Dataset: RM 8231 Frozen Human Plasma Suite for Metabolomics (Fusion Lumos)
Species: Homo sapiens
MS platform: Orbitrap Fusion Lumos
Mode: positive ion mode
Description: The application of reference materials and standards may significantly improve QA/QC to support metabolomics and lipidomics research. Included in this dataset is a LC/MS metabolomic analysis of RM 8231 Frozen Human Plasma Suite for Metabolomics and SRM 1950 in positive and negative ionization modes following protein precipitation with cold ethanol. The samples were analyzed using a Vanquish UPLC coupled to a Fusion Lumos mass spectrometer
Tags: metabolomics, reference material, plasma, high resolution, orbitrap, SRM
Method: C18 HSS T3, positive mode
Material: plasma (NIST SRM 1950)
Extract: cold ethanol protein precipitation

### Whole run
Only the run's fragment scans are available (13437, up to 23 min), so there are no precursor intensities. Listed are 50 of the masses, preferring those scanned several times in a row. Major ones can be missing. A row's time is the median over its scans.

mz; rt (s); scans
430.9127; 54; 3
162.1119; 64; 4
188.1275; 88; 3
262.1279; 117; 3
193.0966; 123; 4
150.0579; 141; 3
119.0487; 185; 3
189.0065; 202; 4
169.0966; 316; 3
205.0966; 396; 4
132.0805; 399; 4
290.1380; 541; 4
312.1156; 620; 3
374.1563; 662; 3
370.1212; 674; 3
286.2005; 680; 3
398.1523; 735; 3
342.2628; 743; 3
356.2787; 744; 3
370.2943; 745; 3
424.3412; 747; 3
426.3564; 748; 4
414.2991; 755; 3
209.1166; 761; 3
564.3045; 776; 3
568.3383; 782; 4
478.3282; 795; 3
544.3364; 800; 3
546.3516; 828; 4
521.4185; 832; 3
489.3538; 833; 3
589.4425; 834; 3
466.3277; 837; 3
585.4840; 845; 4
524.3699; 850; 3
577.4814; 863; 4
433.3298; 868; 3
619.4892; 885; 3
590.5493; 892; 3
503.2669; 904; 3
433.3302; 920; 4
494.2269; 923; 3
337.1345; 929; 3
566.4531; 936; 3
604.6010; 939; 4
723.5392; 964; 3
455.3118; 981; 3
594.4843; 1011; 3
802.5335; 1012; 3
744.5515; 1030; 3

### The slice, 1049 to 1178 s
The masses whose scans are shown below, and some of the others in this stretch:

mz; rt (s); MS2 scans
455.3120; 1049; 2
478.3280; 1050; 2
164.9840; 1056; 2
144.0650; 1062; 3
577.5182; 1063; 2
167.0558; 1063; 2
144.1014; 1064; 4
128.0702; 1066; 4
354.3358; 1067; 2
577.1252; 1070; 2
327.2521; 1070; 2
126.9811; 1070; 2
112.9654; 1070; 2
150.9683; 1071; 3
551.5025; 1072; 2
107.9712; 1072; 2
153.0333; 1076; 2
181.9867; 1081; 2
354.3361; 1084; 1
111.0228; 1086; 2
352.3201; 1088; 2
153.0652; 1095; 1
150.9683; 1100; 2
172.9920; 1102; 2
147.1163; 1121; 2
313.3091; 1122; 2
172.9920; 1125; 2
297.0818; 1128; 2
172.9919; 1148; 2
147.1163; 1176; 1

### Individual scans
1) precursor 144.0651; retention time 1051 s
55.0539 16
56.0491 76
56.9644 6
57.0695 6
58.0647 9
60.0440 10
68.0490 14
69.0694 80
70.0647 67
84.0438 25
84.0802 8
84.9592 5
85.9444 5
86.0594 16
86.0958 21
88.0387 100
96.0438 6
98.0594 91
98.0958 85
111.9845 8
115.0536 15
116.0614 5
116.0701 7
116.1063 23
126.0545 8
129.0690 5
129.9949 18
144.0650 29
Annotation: Ion formula C6H10NO3+; adduct and structure open.
Peak formulas, by exact mass: 55.0539 C4H7+ loss of C2H3NO3 | 56.0491 C3H6N+ loss of C3H4O3 | 57.0695 C4H9+ loss of C2HNO3 | 58.0647 C3H8N+ loss of C3H2O3 | 60.0440 C2H6NO+ loss of C4H4O2 | 68.0490 C4H6N+ loss of C2H4O3 | 69.0694 C5H9+ loss of CHNO3 | 70.0647 C4H8N+ loss of C2H2O3 | 84.0438 C4H6NO+ loss of C2H4O2 | 86.0594 C4H8NO+ loss of C2H2O2 | 88.0387 C3H6NO2+ loss of C3H4O | 96.0438 C5H6NO+ loss of CH4O2 | 98.0594 C5H8NO+ loss of CH2O2 | 116.0701 C5H10NO2+ loss of CO | 126.0545 C6H8NO2+ loss of H2O | 144.0650 C6H10NO3+ (precursor)

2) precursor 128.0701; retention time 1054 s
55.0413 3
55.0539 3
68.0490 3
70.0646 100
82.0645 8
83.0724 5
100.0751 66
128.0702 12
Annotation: Ion formula C6H10NO2+; adduct and structure open.
Peak formulas, by exact mass: 70.0646 C4H8N+ loss of C2H2O2 | 82.0645 C5H8N+ loss of CH2O2 | 100.0751 C5H10NO+ loss of CO | 128.0702 C6H10NO2+ (precursor)
Chance of each structure for C6H9NO2 [M+H]+: 5,6,7,7a-tetrahydro-3H-pyrrolo[1,2-c][1,3]oxazol-1-one, O=C1OCN2CCCC12, p=21% | none of these, p=79%

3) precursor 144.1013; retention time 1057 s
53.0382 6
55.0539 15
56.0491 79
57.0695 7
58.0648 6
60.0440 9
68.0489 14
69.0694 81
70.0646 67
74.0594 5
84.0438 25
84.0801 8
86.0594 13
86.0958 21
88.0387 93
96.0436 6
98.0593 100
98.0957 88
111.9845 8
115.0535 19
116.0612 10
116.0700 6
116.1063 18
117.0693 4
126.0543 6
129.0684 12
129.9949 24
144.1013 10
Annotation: Ion formula C7H14NO2+; adduct and structure open.
Peak formulas, by exact mass: 53.0382 C4H5+ loss of C3H9NO2 | 55.0539 C4H7+ loss of C3H7NO2 | 56.0491 C3H6N+ loss of C4H8O2 | 57.0695 C4H9+ loss of C3H5NO2 | 58.0648 C3H8N+ loss of C4H6O2 | 60.0440 C2H6NO+ loss of C5H8O | 68.0489 C4H6N+ loss of C3H8O2 | 69.0694 C5H9+ loss of C2H5NO2 | 70.0646 C4H8N+ loss of C3H6O2 | 74.0594 C3H8NO+ loss of C4H6O | 84.0438 C4H6NO+ loss of C3H8O | 84.0801 C5H10N+ loss of C2H4O2 | 86.0594 C4H8NO+ loss of C3H6O | 86.0958 C5H12N+ loss of C2H2O2 | 88.0387 C3H6NO2+ loss of C4H8 | 96.0436 C5H6NO+ | 98.0593 C5H8NO+ loss of C2H6O | 98.0957 C6H12N+ loss of CH2O2 | 116.0700 C5H10NO2+ loss of C2H4 | 116.1063 C6H14NO+ loss of CO | 144.1013 C7H14NO2+ (precursor)

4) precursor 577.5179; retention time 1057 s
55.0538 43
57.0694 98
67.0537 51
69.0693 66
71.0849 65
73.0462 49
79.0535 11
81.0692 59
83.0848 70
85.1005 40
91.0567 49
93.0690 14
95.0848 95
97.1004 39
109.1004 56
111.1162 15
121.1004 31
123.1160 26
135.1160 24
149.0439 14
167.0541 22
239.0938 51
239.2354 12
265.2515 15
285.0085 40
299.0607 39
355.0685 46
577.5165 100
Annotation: Best ion formula, uncertain: C37H69O4+.
Peak formulas, by exact mass: 55.0538 C4H7+ | 57.0694 C4H9+ | 67.0537 C5H7+ | 69.0693 C5H9+ | 71.0849 C5H11+ | 79.0535 C6H7+ | 81.0692 C6H9+ | 83.0848 C6H11+ | 85.1005 C6H13+ | 93.0690 C7H9+ | 95.0848 C7H11+ | 97.1004 C7H13+ | 109.1004 C8H13+ | 111.1162 C8H15+ | 121.1004 C9H13+ | 123.1160 C9H15+ | 135.1160 C10H15+ | 239.2354 C16H31O+ | 265.2515 C18H33O+ | 577.5165 C37H69O4+ (precursor)

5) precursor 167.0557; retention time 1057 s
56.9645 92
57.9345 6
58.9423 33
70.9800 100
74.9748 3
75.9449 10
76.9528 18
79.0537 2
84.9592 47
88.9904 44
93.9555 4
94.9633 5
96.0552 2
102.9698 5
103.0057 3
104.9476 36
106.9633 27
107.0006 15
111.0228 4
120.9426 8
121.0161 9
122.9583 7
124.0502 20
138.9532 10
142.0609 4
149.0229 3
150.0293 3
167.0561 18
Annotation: Ion C6H7N4O2+, likely [M+H]+ of C6H6N4O2; structure open. Some main peaks are unassigned, so the spectrum may be mixed.

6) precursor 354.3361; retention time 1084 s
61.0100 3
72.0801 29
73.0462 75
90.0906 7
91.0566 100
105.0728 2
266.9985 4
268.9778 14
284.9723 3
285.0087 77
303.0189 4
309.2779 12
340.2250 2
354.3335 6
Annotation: Best ion formula, uncertain: C22H44NO2+. Some main peaks are unassigned, so the spectrum may be mixed.

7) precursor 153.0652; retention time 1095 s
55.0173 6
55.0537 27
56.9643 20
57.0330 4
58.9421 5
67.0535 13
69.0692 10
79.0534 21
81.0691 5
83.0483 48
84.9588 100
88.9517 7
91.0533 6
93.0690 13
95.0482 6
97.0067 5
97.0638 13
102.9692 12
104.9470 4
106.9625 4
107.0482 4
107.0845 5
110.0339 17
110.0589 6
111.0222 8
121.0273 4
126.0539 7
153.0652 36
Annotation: Best ion formula, uncertain: C7H9N2O2+. This spectrum alone may not be enough to confirm it.

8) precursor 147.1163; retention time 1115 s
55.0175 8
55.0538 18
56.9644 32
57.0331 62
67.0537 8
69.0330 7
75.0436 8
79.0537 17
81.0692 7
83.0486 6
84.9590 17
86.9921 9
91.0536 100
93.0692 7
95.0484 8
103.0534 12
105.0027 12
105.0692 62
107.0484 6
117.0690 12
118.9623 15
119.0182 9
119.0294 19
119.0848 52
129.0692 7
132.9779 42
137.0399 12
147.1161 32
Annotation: Best ion formula, uncertain: C11H15+. Possibly formed in the source.
Peak formulas, by exact mass: 55.0538 C4H7+ loss of C7H8 | 67.0537 C5H7+ loss of C6H8 | 79.0537 C6H7+ loss of C5H8 | 81.0692 C6H9+ loss of C5H6 | 91.0536 C7H7+ loss of C4H8 | 93.0692 C7H9+ loss of C4H6 | 103.0534 C8H7+ loss of C3H8 | 105.0692 C8H9+ loss of C3H6 | 117.0690 C9H9+ loss of C2H6 | 119.0848 C9H11+ loss of C2H4 | 147.1161 C11H15+ (precursor)

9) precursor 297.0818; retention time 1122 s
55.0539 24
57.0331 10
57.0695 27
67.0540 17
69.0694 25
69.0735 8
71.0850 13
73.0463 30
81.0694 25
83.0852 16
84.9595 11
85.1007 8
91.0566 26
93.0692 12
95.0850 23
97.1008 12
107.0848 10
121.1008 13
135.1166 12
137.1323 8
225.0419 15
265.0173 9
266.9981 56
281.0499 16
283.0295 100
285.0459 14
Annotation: Small ions: 95.0850 C7H11+, 93.0692 C7H9+, 85.1007 C6H13+, 83.0852 C6H11+, 81.0694 C6H9+, 71.0850 C5H11+, 69.0694 C5H9+, 67.0540 C5H7+, 57.0695 C4H9+, 57.0331 C3H5O+, 55.0539 C4H7+.

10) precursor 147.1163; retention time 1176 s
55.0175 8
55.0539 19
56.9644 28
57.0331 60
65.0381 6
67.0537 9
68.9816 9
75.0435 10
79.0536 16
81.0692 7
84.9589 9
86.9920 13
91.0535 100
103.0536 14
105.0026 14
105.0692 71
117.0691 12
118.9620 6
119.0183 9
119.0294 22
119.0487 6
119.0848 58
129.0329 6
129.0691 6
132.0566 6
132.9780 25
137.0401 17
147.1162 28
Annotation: Best ion formula, uncertain: C11H15+. Possibly formed in the source.
Peak formulas, by exact mass: 55.0539 C4H7+ loss of C7H8 | 65.0381 C5H5+ loss of C6H10 | 67.0537 C5H7+ loss of C6H8 | 79.0536 C6H7+ loss of C5H8 | 81.0692 C6H9+ loss of C5H6 | 91.0535 C7H7+ loss of C4H8 | 103.0536 C8H7+ loss of C3H8 | 105.0692 C8H9+ loss of C3H6 | 117.0691 C9H9+ loss of C2H6 | 119.0848 C9H11+ loss of C2H4 | 147.1162 C11H15+ (precursor)

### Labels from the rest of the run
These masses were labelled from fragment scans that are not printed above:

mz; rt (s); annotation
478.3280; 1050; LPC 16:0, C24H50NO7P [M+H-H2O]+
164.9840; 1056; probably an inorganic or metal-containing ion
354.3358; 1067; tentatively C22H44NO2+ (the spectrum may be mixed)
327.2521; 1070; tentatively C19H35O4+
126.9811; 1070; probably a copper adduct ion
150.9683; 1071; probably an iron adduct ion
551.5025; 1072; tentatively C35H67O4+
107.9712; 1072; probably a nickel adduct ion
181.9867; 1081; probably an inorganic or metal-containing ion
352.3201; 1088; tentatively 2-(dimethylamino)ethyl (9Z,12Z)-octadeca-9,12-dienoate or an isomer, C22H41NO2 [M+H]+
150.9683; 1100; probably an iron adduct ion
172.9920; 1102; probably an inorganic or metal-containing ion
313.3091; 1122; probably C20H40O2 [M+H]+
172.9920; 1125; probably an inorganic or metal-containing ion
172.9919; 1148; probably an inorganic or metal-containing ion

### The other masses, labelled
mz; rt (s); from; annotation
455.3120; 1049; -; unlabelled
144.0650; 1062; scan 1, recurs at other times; C6H10NO3+ (perhaps background, or a peak's tail)
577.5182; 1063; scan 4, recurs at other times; tentatively C37H69O4+ (perhaps background, or a peak's tail)
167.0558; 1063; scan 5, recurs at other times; probably C6H6N4O2 [M+H]+ (the spectrum may be mixed) (perhaps background, or a peak's tail)
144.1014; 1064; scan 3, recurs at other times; C7H14NO2+ (perhaps background, or a peak's tail)
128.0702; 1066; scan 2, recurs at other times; C6H10NO2+ (perhaps background, or a peak's tail)
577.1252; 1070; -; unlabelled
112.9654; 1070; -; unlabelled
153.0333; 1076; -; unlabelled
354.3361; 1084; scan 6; tentatively C22H44NO2+ (the spectrum may be mixed)
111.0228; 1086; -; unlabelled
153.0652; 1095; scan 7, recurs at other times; tentatively C7H9N2O2+ (perhaps background, or a peak's tail)
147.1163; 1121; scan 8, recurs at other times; tentatively C11H15+ (perhaps background, or a peak's tail)
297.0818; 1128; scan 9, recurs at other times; unlabelled (perhaps background, or a peak's tail)
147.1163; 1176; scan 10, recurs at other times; tentatively C11H15+ (perhaps background, or a peak's tail)